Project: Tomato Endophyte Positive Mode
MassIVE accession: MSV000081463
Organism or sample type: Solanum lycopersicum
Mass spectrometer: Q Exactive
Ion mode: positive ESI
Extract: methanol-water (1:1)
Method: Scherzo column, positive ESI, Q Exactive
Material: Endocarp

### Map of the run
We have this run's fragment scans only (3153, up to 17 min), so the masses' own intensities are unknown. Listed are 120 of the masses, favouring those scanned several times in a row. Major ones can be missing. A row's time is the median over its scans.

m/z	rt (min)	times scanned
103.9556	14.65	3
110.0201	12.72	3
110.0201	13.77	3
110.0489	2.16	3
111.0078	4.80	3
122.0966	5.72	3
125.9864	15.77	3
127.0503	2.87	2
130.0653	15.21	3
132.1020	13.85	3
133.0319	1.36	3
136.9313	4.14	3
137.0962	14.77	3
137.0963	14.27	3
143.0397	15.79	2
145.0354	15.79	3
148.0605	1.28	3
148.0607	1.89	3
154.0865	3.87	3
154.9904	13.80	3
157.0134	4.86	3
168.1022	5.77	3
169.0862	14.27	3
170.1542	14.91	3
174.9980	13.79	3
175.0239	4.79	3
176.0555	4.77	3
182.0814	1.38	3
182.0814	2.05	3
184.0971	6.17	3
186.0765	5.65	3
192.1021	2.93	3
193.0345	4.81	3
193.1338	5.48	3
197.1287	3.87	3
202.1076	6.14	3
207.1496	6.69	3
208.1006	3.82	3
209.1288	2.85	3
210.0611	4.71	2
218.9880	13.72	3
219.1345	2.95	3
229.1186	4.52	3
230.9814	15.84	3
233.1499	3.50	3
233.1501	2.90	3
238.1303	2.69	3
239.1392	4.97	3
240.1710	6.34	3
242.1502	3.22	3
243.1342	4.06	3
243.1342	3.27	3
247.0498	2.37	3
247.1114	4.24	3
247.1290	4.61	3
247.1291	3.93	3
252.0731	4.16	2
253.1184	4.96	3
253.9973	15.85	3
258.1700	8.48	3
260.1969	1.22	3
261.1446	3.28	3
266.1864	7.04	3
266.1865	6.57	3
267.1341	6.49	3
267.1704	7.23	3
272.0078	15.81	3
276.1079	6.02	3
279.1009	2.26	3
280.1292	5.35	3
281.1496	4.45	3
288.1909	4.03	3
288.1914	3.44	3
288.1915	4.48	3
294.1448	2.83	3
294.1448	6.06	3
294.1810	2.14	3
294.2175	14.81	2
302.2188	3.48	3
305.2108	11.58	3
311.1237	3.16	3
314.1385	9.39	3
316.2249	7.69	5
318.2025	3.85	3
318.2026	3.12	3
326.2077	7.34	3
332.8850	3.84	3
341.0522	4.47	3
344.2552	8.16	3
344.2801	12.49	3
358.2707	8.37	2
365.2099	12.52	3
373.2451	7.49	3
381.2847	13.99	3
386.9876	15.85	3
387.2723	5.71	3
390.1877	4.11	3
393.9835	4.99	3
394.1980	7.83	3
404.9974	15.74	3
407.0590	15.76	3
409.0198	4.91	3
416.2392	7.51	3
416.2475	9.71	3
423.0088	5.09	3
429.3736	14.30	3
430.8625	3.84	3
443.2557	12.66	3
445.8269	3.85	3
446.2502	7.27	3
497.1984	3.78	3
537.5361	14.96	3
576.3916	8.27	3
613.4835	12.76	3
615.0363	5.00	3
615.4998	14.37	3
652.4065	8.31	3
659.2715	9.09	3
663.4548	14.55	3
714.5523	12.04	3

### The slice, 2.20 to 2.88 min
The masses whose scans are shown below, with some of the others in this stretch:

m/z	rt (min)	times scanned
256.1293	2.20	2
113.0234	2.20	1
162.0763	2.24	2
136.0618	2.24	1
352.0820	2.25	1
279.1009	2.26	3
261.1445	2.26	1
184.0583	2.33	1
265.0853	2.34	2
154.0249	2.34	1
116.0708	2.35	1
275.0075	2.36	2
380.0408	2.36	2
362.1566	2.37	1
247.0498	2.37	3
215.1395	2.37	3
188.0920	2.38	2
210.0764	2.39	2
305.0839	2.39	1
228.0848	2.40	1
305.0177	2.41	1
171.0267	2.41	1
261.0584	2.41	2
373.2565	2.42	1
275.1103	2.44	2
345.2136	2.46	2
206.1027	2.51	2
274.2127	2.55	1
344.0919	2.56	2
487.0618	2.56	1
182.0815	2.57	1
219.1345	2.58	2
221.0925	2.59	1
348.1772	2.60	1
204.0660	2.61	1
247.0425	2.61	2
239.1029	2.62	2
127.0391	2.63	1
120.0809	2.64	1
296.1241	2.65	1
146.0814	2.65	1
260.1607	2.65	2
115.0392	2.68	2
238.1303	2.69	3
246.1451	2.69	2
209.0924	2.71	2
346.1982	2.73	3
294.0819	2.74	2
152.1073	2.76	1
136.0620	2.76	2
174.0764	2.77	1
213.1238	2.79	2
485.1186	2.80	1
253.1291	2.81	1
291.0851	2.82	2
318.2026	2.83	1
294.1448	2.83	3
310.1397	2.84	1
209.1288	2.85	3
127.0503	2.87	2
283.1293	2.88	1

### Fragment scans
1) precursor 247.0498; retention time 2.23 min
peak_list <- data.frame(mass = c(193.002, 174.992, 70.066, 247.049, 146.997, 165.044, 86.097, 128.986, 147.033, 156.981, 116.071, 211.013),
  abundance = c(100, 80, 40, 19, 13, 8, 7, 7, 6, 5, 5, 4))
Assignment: Reads as metal adduct ion. (p = 0.75)

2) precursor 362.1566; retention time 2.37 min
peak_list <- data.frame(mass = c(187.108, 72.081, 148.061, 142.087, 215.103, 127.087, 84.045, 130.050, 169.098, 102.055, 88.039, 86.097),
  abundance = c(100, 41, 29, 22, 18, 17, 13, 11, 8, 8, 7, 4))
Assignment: [M+H]+ of C14H23N3O8; a weak lead is Asp-Val-Glu, CC(C)C(NC(=O)C(N)CC(=O)O)C(=O)NC(CCC(=O)O)C(=O)O or something close to it. (p = 0.53). Likely class: Polypeptides.
Structure candidates for C14H23N3O8 [M+H]+, most likely first: Asp-Val-Glu, CC(C)C(NC(=O)C(N)CC(=O)O)C(=O)NC(CCC(=O)O)C(=O)O 0.42; Val-Asp-Glu, CC(C)C(N)C(=O)NC(CC(=O)O)C(=O)NC(CCC(=O)O)C(=O)O 0.07; something else 0.51
Fragment ions: 72.081: C4H10N+; 84.045: C4H6NO+; 86.097: C5H12N+; 88.039: C3H6NO2+; 102.055: C4H8NO2+; 127.087: C6H11N2O+; 130.050: C5H8NO3+; 142.087: C7H12NO2+; 148.061: C5H10NO4+; 169.098: C8H13N2O2+ loss of C6H11NO6; 187.108: C8H15N2O3+ loss of C6H9NO5; 215.103: C9H15N2O4+ loss of C5H9NO4

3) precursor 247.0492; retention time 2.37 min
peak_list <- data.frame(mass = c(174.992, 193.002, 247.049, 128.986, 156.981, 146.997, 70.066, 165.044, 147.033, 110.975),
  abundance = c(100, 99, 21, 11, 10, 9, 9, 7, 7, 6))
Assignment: Reads as metal adduct ion. (p = 0.75)

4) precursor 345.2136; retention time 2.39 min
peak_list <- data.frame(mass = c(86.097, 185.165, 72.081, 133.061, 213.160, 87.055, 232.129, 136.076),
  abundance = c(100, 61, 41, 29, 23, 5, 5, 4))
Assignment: Ion C15H29N4O5+, likely [M+H]+ of C15H28N4O5; structure open. (p = 0.99). Likely class: Polypeptides.
Structure candidates for C15H28N4O5 [M+H]+, most likely first: Val-Leu-Asn, CC(C)CC(NC(=O)C(N)C(C)C)C(=O)NC(CC(N)=O)C(=O)O 0.21; Val-Ile-Asn, CCC(C)C(NC(=O)C(N)C(C)C)C(=O)NC(CC(N)=O)C(=O)O 0.08; something else 0.71
Fragment ions: 72.081: C4H10N+; 86.097: C5H12N+; 87.055: C3H7N2O+; 133.061: C4H9N2O3+; 136.076: C8H10NO+; 185.165: C10H21N2O+ loss of C5H8N2O4; 213.160: C11H21N2O2+ loss of C4H8N2O3; 232.129: C9H18N3O4+ loss of C6H11NO

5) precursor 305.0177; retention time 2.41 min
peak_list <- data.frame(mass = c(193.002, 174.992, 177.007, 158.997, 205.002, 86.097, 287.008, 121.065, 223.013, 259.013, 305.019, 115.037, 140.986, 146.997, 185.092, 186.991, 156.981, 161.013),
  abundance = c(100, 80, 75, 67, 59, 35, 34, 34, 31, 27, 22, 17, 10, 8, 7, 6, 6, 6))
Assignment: Reads as metal adduct ion. (p = 0.65)

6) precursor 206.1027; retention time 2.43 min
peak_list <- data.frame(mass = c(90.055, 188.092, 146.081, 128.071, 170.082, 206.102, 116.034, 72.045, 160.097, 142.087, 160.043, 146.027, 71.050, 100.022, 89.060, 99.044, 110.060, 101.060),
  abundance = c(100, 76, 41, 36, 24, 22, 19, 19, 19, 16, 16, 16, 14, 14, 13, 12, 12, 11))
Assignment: Ion C8H16NO5+, likely [M+H]+ of C8H15NO5; structure open. (p = 0.97).
Structure candidates for C8H15NO5 [M+H]+, most likely first: 3-[(2,3-dihydroxy-3-methylbutanoyl)amino]propanoic acid, CC(C)(O)C(O)C(=O)NCCC(=O)O 0.36; something else 0.64
Fragment ions: 71.050: C4H7O+ loss of C4H9NO4; 72.045: C3H6NO+ loss of C5H10O4; 89.060: C4H9O2+ loss of C4H7NO3; 90.055: C3H8NO2+ loss of C5H8O3; 99.044: C5H7O2+ loss of C3H9NO3; 101.060: C5H9O2+ loss of C3H7NO3; 110.060: C6H8NO+; 116.034: C4H6NO3+ loss of C4H10O2; 128.071: C6H10NO2+ loss of C2H6O3; 142.087: C7H12NO2+ loss of CH2O2 + H2O; 146.081: C6H12NO3+ loss of C2H4O2; 160.097: C7H14NO3+ loss of CH2O2; 170.082: C8H12NO3+ loss of 2 H2O; 188.092: C8H14NO4+ loss of H2O; 206.102: C8H16NO5+ precursor

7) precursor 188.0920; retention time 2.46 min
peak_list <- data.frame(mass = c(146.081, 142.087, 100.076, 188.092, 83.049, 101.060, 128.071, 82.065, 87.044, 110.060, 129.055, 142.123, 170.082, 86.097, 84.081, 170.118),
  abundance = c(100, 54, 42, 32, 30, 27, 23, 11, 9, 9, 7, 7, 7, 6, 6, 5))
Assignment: The ion is C8H14NO4+. (p = 0.99).
Fragment ions: 82.065: C5H8N+ loss of C3H6O4; 83.049: C5H7O+ loss of C3H7NO3; 84.081: C5H10N+ loss of C3H4O4; 86.097: C5H12N+ loss of C3H2O4; 87.044: C4H7O2+ loss of C4H7NO2; 100.076: C5H10NO+ loss of C3H4O3; 101.060: C5H9O2+ loss of C3H5NO2; 110.060: C6H8NO+ loss of C2H6O3; 128.071: C6H10NO2+ loss of C2H4O2; 129.055: C6H9O3+ loss of C2H5NO; 142.087: C7H12NO2+ loss of CH2O2; 146.081: C6H12NO3+ loss of C2H2O; 170.082: C8H12NO3+ loss of H2O; 188.092: C8H14NO4+ precursor

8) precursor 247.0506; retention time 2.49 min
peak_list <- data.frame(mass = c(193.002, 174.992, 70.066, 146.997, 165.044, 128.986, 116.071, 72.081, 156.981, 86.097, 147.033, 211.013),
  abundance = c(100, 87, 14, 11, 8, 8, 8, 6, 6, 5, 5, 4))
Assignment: Reads as metal adduct ion. (p = 0.75)

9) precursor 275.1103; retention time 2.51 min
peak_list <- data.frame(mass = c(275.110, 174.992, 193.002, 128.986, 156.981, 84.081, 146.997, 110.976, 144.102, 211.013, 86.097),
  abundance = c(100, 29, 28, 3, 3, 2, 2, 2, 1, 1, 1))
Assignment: The ion is C10H20NaO7+. This scan alone may not settle the call.

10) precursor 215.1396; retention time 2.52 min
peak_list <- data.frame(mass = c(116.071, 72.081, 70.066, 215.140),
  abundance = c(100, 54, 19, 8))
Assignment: Likely Valylproline, CC(C)C(N)C(=O)N1CCCC1C(=O)O or a close isomer (C10H18N2O3, [M+H]+). (p = 0.77). Likely class: Carboxylic acids and derivatives.
Fragment ions: 70.066: C4H8N+ loss of C6H11NO3; 72.081: C4H10N+ loss of C6H9NO3; 116.071: C5H10NO2+ loss of C5H9NO; 215.140: C10H19N2O3+ precursor

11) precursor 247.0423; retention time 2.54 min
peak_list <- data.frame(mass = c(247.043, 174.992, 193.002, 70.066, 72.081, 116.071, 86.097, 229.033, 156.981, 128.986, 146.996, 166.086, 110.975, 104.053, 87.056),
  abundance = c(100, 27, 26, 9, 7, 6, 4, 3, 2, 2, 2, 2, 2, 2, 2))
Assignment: Formula: undetermined. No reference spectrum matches.

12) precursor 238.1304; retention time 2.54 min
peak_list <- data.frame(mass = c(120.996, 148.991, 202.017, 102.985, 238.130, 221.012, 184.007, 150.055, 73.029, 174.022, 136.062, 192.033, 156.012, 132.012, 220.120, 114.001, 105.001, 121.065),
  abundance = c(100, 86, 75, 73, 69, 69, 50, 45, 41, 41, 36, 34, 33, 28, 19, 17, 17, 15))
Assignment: The ion is C10H16N5O2+. This scan alone may not settle the call. Some main peaks are unassigned, so the spectrum may be mixed.

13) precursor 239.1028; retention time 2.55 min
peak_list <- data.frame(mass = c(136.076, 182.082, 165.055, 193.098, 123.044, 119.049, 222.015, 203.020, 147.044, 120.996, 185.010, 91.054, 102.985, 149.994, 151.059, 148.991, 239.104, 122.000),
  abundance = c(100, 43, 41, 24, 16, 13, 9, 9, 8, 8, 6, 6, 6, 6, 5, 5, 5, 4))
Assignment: Formula C11H14N2O4, ion [M+H]+. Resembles Gly-Tyr (NCC(=O)NC(Cc1ccc(O)cc1)C(=O)O) but not peak for peak; possibly an isomer. (Carboxylic acids and derivatives).
Fragment ions: 91.054: C7H7+ loss of C4H8N2O4; 119.049: C8H7O+ loss of C3H8N2O3; 123.044: C7H7O2+ loss of C4H8N2O2; 136.076: C8H10NO+ loss of C3H5NO3; 147.044: C9H7O2+ loss of C2H8N2O2; 165.055: C9H9O3+ loss of C2H6N2O; 182.082: C9H12NO3+ loss of C2H3NO; 193.098: C10H13N2O2+ loss of CH2O2; 239.104: C11H15N2O4+ precursor

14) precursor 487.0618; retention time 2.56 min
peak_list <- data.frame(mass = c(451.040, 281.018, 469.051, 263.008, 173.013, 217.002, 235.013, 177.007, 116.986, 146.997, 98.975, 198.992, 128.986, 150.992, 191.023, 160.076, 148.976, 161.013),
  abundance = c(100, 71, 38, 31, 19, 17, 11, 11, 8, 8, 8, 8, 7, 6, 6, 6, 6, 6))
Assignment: Reads as metal adduct ion. (p = 0.52)

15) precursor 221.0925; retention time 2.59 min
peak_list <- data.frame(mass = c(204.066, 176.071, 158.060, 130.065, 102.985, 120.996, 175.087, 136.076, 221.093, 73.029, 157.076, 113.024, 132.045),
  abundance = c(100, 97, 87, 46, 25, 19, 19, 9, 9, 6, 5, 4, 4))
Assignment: Tentatively Oxindolylalanine, NC(CC1C(=O)Nc2ccccc21)C(=O)O (C11H12N2O3, [M+H]+). (p = 0.58).
Structure candidates for C11H12N2O3 [M+H]+, most likely first: Oxindolylalanine, NC(CC1C(=O)Nc2ccccc21)C(=O)O 0.58; 2-amino-3-(5-hydroxy-1H-indol-4-yl)propanoic acid, NC(Cc1c(O)ccc2[nH]ccc12)C(=O)O 0.04; 3-(4-oxo-2,3-dihydro-1H-quinazolin-2-yl)propanoic acid, O=C(O)CCC1NC(=O)c2ccccc2N1 0.03; something else 0.35
Fragment ions: 73.029: C3H5O2+ loss of C8H8N2O; 113.024: C5H5O3+ loss of C6H8N2; 130.065: C9H8N+ loss of C2H5NO3; 132.045: C8H6NO+ loss of C3H7NO2; 136.076: C8H10NO+ loss of C3H3NO2; 157.076: C10H9N2+ loss of CH2O2 + H2O; 158.060: C10H8NO+ loss of CH5NO2; 175.087: C10H11N2O+ loss of CH2O2; 176.071: C10H10NO2+ loss of CH3NO; 204.066: C11H10NO3+ loss of NH3; 221.093: C11H13N2O3+ precursor

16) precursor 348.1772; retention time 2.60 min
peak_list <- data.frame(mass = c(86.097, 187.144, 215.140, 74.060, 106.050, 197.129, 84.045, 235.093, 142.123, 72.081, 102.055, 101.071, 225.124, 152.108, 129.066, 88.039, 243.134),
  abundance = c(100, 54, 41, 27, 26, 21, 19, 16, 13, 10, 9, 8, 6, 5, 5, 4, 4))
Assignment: Ion C14H26N3O7+, likely [M+H]+ of C14H25N3O7; structure open. (p = 0.96). Likely class: Polypeptides.
Structure candidates for C14H25N3O7 [M+H]+, most likely first: Ile-Thr-Asp, CCC(C)C(N)C(=O)NC(C(=O)NC(CC(=O)O)C(=O)O)C(C)O 0.10; Leu-Thr-Asp, CC(C)CC(N)C(=O)NC(C(=O)NC(CC(=O)O)C(=O)O)C(C)O 0.07; something else 0.83
Fragment ions: 72.081: C4H10N+; 74.060: C3H8NO+; 84.045: C4H6NO+; 86.097: C5H12N+; 88.039: C3H6NO2+; 101.071: C4H9N2O+; 102.055: C4H8NO2+; 106.050: C3H8NO3+; 129.066: C5H9N2O2+; 142.123: C8H16NO+; 152.108: C9H14NO+ loss of C5H12N2O6; 187.144: C9H19N2O2+ loss of C5H7NO5; 197.129: C10H17N2O2+ loss of C4H9NO5; 215.140: C10H19N2O3+ loss of C4H7NO4; 225.124: C11H17N2O3+ loss of C3H9NO4; 235.093: C8H15N2O6+ loss of C6H11NO; 243.134: C11H19N2O4+ loss of C3H7NO3

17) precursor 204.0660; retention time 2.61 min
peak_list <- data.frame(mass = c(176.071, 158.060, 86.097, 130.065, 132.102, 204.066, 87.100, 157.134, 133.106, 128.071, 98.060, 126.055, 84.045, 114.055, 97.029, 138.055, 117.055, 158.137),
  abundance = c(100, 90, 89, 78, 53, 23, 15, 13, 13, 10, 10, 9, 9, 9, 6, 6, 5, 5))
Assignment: Appears at about the same time as scan 15, and the two masses fit one molecule, C11H12N2O3, as [M+H]+ there and [M+H-NH3]+ here. The ion is then C11H10NO3+.
Fragment ions: 84.045: C4H6NO+ loss of C7H4O2; 97.029: C5H5O2+ loss of C6H5NO; 130.065: C9H8N+ loss of C2H2O3; 138.055: C7H8NO2+ loss of C4H2O; 158.060: C10H8NO+ loss of CH2O2; 176.071: C10H10NO2+ loss of CO; 204.066: C11H10NO3+ precursor

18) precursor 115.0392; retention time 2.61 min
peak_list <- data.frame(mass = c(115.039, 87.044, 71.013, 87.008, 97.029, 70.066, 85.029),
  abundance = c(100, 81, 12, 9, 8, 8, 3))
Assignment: The ion is C5H7O3+. (p = 1.00).
Fragment ions: 71.013: C3H3O2+ loss of C2H4O; 85.029: C4H5O2+ loss of CH2O; 87.008: C3H3O3+ loss of C2H4; 87.044: C4H7O2+ loss of CO; 97.029: C5H5O2+ loss of H2O; 115.039: C5H7O3+ precursor

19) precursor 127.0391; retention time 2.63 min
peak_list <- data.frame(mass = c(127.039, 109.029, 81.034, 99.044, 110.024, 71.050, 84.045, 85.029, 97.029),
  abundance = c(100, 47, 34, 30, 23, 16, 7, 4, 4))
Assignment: The ion is C6H7O3+. (p = 1.00).
Fragment ions: 71.050: C4H7O+ loss of C2O2; 81.034: C5H5O+ loss of CH2O2; 85.029: C4H5O2+ loss of C2H2O; 97.029: C5H5O2+ loss of CH2O; 99.044: C5H7O2+ loss of CO; 109.029: C6H5O2+ loss of H2O; 127.039: C6H7O3+ precursor

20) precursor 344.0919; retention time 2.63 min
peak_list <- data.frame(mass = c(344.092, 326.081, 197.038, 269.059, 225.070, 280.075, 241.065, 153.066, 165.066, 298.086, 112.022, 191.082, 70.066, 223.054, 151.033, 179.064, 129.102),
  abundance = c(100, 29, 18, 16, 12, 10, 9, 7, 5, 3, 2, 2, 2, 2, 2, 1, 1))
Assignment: Ion C13H18N3O6S+, likely [M+H]+ of C13H17N3O6S; structure open. (p = 0.72).
Fragment ions: 70.066: C4H8N+; 112.022: C5H6NS+; 129.102: C6H13N2O+; 151.033: C7H7N2S+ loss of C6H11NO6; 153.066: C7H9N2O2+ loss of C6H9NO4S; 165.066: C8H9N2O2+ loss of C5H9NO4S; 179.064: C9H11N2S+ loss of C4H7NO6; 191.082: C10H11N2O2+ loss of C3H7NO4S; 197.038: C8H9N2O2S+ loss of C5H9NO4; 223.054: C10H11N2O2S+ loss of C3H7NO4; 225.070: C10H13N2O2S+ loss of C3H5NO4; 241.065: C10H13N2O3S+ loss of C3H5NO3; 269.059: C11H13N2O4S+ loss of C2H5NO2; 280.075: C12H14N3O3S+ loss of CH2O2 + H2O; 298.086: C12H16N3O4S+ loss of CH2O2; 326.081: C13H16N3O5S+ loss of H2O; 344.092: C13H18N3O6S+ precursor

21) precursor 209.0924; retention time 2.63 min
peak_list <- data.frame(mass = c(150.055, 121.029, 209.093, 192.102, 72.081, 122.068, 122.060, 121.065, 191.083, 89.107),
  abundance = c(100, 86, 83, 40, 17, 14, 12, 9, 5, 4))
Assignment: The ion is C10H13N2O3+. (p = 1.00).
Fragment ions: 72.081: C4H10N+ loss of C6H3NO3; 121.029: C7H5O2+ loss of C3H8N2O; 121.065: C8H9O+ loss of C2H4N2O2; 122.060: C7H8NO+ loss of C3H5NO2; 150.055: C8H8NO2+ loss of C2H5NO; 209.093: C10H13N2O3+ precursor

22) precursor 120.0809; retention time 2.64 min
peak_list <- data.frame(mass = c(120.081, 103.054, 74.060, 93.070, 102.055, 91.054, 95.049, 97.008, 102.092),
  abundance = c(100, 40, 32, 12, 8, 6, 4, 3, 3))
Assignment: The ion is C8H10N+. (p = 1.00).
Fragment ions: 91.054: C7H7+ loss of CH3N; 93.070: C7H9+ loss of HCN; 103.054: C8H7+ loss of NH3; 120.081: C8H10N+ precursor

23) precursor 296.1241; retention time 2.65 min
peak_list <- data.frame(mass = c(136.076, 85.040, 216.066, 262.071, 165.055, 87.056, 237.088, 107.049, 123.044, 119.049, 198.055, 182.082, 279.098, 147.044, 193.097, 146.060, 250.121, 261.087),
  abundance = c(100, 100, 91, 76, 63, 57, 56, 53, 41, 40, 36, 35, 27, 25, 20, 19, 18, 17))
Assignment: [M+H]+ of C13H17N3O5; a weak lead is Asparaginyl-Tyrosine, NC(=O)CC(N)C(=O)NC(Cc1ccc(O)cc1)C(=O)O or something close to it. (p = 0.61). Likely class: Carboxylic acids and derivatives.
Fragment ions: 85.040: C3H5N2O+; 87.056: C3H7N2O+; 107.049: C7H7O+ loss of C6H11N3O4; 119.049: C8H7O+ loss of C5H11N3O4; 123.044: C7H7O2+ loss of C6H11N3O3; 136.076: C8H10NO+ loss of C5H8N2O4; 146.060: C9H8NO+ loss of C4H10N2O4; 147.044: C9H7O2+ loss of C4H11N3O3; 165.055: C9H9O3+ loss of C4H9N3O2; 182.082: C9H12NO3+ loss of C4H6N2O2; 193.097: C10H13N2O2+ loss of C3H5NO3; 198.055: C12H8NO2+; 216.066: C12H10NO3+; 237.088: C11H13N2O4+ loss of C2H5NO; 261.087: C13H13N2O4+ loss of H2O + NH3; 279.098: C13H15N2O5+ loss of NH3

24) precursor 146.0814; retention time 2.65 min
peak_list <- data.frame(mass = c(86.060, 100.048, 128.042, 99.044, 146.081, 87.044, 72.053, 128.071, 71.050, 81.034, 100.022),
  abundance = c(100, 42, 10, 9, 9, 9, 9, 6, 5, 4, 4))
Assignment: The ion is C6H12NO3+. May be an in-source fragment. (p = 1.00).
Fragment ions: 71.050: C4H7O+ loss of C2H5NO2; 81.034: C5H5O+; 86.060: C4H8NO+ loss of C2H4O2; 87.044: C4H7O2+ loss of C2H5NO; 99.044: C5H7O2+ loss of CH5NO; 128.071: C6H10NO2+ loss of H2O; 146.081: C6H12NO3+ precursor

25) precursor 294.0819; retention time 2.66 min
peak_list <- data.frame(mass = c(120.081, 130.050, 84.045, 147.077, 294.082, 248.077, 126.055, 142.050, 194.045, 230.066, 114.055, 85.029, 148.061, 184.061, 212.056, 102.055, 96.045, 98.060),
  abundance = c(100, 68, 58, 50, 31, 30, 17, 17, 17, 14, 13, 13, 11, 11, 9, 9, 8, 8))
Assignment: Formula only (level 4): C10H15NO9, [M+H]+.
Fragment ions: 84.045: C4H6NO+; 85.029: C4H5O2+; 96.045: C5H6NO+ loss of C5H10O8; 98.060: C5H8NO+ loss of C5H8O8; 102.055: C4H8NO2+ loss of C6H8O7; 114.055: C5H8NO2+ loss of C5H8O7; 120.081: C8H10N+ loss of C2H6O9; 126.055: C6H8NO2+ loss of C4H8O7; 130.050: C5H8NO3+ loss of C5H8O6; 142.050: C6H8NO3+ loss of C4H8O6; 148.061: C5H10NO4+ loss of C5H6O5; 184.061: C8H10NO4+ loss of C2H6O5; 194.045: C9H8NO4+; 212.056: C9H10NO5+; 230.066: C9H12NO6+ loss of CH2O2 + H2O; 248.077: C9H14NO7+ loss of CH2O2; 294.082: C10H16NO9+ precursor

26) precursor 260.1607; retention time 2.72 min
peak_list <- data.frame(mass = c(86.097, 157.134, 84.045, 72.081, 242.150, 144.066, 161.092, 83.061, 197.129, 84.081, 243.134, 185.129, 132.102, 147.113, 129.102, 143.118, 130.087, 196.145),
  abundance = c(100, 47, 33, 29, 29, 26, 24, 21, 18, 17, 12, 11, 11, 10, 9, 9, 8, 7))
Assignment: Ion C11H22N3O4+, likely [M+H]+ of C11H21N3O4; structure open. (p = 0.97).
Fragment ions: 72.081: C4H10N+ loss of C7H12N2O4; 83.061: C4H7N2+ loss of C7H15NO4; 84.045: C4H6NO+ loss of C7H16N2O3; 84.081: C5H10N+ loss of C6H12N2O4; 86.097: C5H12N+ loss of C6H10N2O4; 129.102: C6H13N2O+ loss of C5H9NO3; 130.087: C6H12NO2+ loss of C5H10N2O2; 132.102: C6H14NO2+ loss of C5H8N2O2; 143.118: C7H15N2O+ loss of C4H7NO3; 144.066: C6H10NO3+ loss of C5H12N2O; 147.113: C6H15N2O2+ loss of C5H7NO2; 157.134: C8H17N2O+ loss of C3H5NO3; 161.092: C6H13N2O3+ loss of C5H9NO; 185.129: C9H17N2O2+ loss of C2H5NO2; 196.145: C10H18N3O+ loss of CH2O2 + H2O; 197.129: C10H17N2O2+ loss of CH5NO2; 242.150: C11H20N3O3+ loss of H2O; 243.134: C11H19N2O4+ loss of NH3

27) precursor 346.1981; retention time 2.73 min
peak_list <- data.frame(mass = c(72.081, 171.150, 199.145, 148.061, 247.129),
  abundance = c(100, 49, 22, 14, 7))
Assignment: Ion C15H28N3O6+, likely [M+H]+ of C15H27N3O6; structure open. (p = 1.00). Likely class: Polypeptides.
Structure candidates for C15H27N3O6 [M+H]+, most likely first: Val-Val-Glu, CC(C)C(N)C(=O)NC(C(=O)NC(CCC(=O)O)C(=O)O)C(C)C 0.55; something else 0.45
Fragment ions: 72.081: C4H10N+; 148.061: C5H10NO4+ loss of C10H18N2O2; 171.150: C9H19N2O+ loss of C6H9NO5; 199.145: C10H19N2O2+ loss of C5H9NO4; 247.129: C10H19N2O5+ loss of C5H9NO

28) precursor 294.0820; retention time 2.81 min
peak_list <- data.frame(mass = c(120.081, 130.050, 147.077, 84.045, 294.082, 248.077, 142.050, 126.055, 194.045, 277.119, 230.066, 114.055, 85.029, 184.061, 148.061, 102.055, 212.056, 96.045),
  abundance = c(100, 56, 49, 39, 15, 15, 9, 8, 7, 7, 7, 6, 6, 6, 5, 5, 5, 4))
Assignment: Losses from the precursor: CH2O2 to 248.077. Small ions: 147.077 C5H11N2O3+, 142.050 C6H8NO3+, 130.050 C5H8NO3+, 126.055 C6H8NO2+, 114.055 C5H8NO2+, 85.029 C4H5O2+, 84.045 C4H6NO+. Commonly read as 84.045 (glutamate or glutamine fragment), though other structures fit. Formula: undetermined. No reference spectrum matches.

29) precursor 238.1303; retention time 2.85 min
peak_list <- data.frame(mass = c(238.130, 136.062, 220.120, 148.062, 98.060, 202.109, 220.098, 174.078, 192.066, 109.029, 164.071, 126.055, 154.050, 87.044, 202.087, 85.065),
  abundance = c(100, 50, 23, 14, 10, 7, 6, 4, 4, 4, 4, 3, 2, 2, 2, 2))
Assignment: Ion C10H16N5O2+, likely [M+H]+ of C10H15N5O2; structure open. (p = 0.98). Likely class: Imidazopyrimidines.
Structure candidates for C10H15N5O2 [M+H]+, most likely first: OCC(CO)CCNc1nc[nH]c2ncnc1-2 (in silico) 0.12; 2-[2-(2-aminopurin-9-yl)ethyl]propane-1,3-diol, Nc1ncc2ncn(CCC(CO)CO)c2n1 0.04; something else 0.84
Fragment ions: 85.065: C5H9O+ loss of C5H7N5O; 87.044: C4H7O2+ loss of C6H9N5; 98.060: C5H8NO+ loss of C5H8N4O; 109.029: C6H5O2+ loss of C4H11N5; 126.055: C6H8NO2+ loss of C4H8N4; 136.062: C5H6N5+ loss of C5H10O2; 148.062: C6H6N5+ loss of C4H10O2; 174.078: C8H8N5+; 202.109: C10H12N5+ loss of 2 H2O; 220.120: C10H14N5O+ loss of H2O; 238.130: C10H16N5O2+ precursor

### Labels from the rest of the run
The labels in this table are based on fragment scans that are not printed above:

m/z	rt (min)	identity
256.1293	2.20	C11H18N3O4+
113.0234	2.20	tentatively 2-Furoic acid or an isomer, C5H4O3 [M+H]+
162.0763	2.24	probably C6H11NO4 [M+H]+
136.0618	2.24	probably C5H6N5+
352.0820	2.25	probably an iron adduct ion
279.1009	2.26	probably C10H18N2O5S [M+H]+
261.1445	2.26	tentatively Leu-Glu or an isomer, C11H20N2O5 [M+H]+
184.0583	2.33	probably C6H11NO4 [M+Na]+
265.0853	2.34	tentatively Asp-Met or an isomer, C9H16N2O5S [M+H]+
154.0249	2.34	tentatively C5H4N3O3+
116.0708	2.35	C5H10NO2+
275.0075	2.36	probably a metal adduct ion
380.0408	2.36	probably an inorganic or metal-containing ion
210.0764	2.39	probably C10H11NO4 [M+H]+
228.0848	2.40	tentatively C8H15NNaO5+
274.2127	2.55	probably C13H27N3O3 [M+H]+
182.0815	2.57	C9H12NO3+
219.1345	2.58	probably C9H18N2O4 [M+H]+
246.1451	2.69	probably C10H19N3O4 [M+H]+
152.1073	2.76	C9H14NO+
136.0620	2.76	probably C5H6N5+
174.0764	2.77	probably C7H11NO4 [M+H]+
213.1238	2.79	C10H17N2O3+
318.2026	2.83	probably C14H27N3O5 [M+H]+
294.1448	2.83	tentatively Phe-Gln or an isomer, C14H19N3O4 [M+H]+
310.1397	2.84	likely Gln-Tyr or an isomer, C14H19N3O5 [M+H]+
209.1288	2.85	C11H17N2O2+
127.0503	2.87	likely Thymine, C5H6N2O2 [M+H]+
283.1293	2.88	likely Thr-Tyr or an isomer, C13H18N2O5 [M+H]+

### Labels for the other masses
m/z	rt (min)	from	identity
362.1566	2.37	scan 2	tentatively Asp-Val-Glu or an isomer, C14H23N3O8 [M+H]+
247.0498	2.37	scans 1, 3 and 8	probably a metal adduct ion
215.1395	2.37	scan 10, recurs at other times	likely Valylproline or an isomer, C10H18N2O3 [M+H]+ (perhaps background, or a peak's tail)
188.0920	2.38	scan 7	C8H14NO4+
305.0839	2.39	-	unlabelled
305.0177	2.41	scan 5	probably a metal adduct ion
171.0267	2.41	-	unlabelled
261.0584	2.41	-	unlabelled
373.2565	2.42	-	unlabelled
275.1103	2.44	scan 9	probably C10H20NaO7+
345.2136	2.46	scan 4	probably C15H28N4O5 [M+H]+
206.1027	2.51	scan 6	probably C8H15NO5 [M+H]+
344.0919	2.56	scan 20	probably C13H17N3O6S [M+H]+
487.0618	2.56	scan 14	probably a metal adduct ion
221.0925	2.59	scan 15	tentatively Oxindolylalanine, C11H12N2O3 [M+H]+
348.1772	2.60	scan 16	probably C14H25N3O7 [M+H]+
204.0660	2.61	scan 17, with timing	probably [M+H-NH3]+ of the molecule that gives 221.0925 (tentatively Oxindolylalanine)
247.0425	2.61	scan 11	unlabelled
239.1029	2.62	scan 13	tentatively Gly-Tyr or an isomer, C11H14N2O4 [M+H]+
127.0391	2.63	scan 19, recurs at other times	C6H7O3+ (perhaps background, or a peak's tail)
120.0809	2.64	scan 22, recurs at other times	C8H10N+ (perhaps background, or a peak's tail)
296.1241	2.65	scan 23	tentatively Asparaginyl-Tyrosine or an isomer, C13H17N3O5 [M+H]+
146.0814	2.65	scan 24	C6H12NO3+
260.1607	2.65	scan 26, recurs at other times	probably C11H21N3O4 [M+H]+ (perhaps background, or a peak's tail)
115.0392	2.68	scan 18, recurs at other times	C5H7O3+ (perhaps background, or a peak's tail)
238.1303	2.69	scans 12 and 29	probably C10H15N5O2 [M+H]+
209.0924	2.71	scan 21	C10H13N2O3+
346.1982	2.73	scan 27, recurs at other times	probably C15H27N3O6 [M+H]+ (perhaps background, or a peak's tail)
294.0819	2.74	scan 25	probably C10H15NO9 [M+H]+
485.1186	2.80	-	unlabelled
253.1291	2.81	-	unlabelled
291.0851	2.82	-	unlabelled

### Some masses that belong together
- At 2.59 min, 2 masses probably come from one molecule, tentatively Oxindolylalanine (C11H12N2O3): 221.0925 [M+H]+ and 204.0660 [M+H-NH3]+.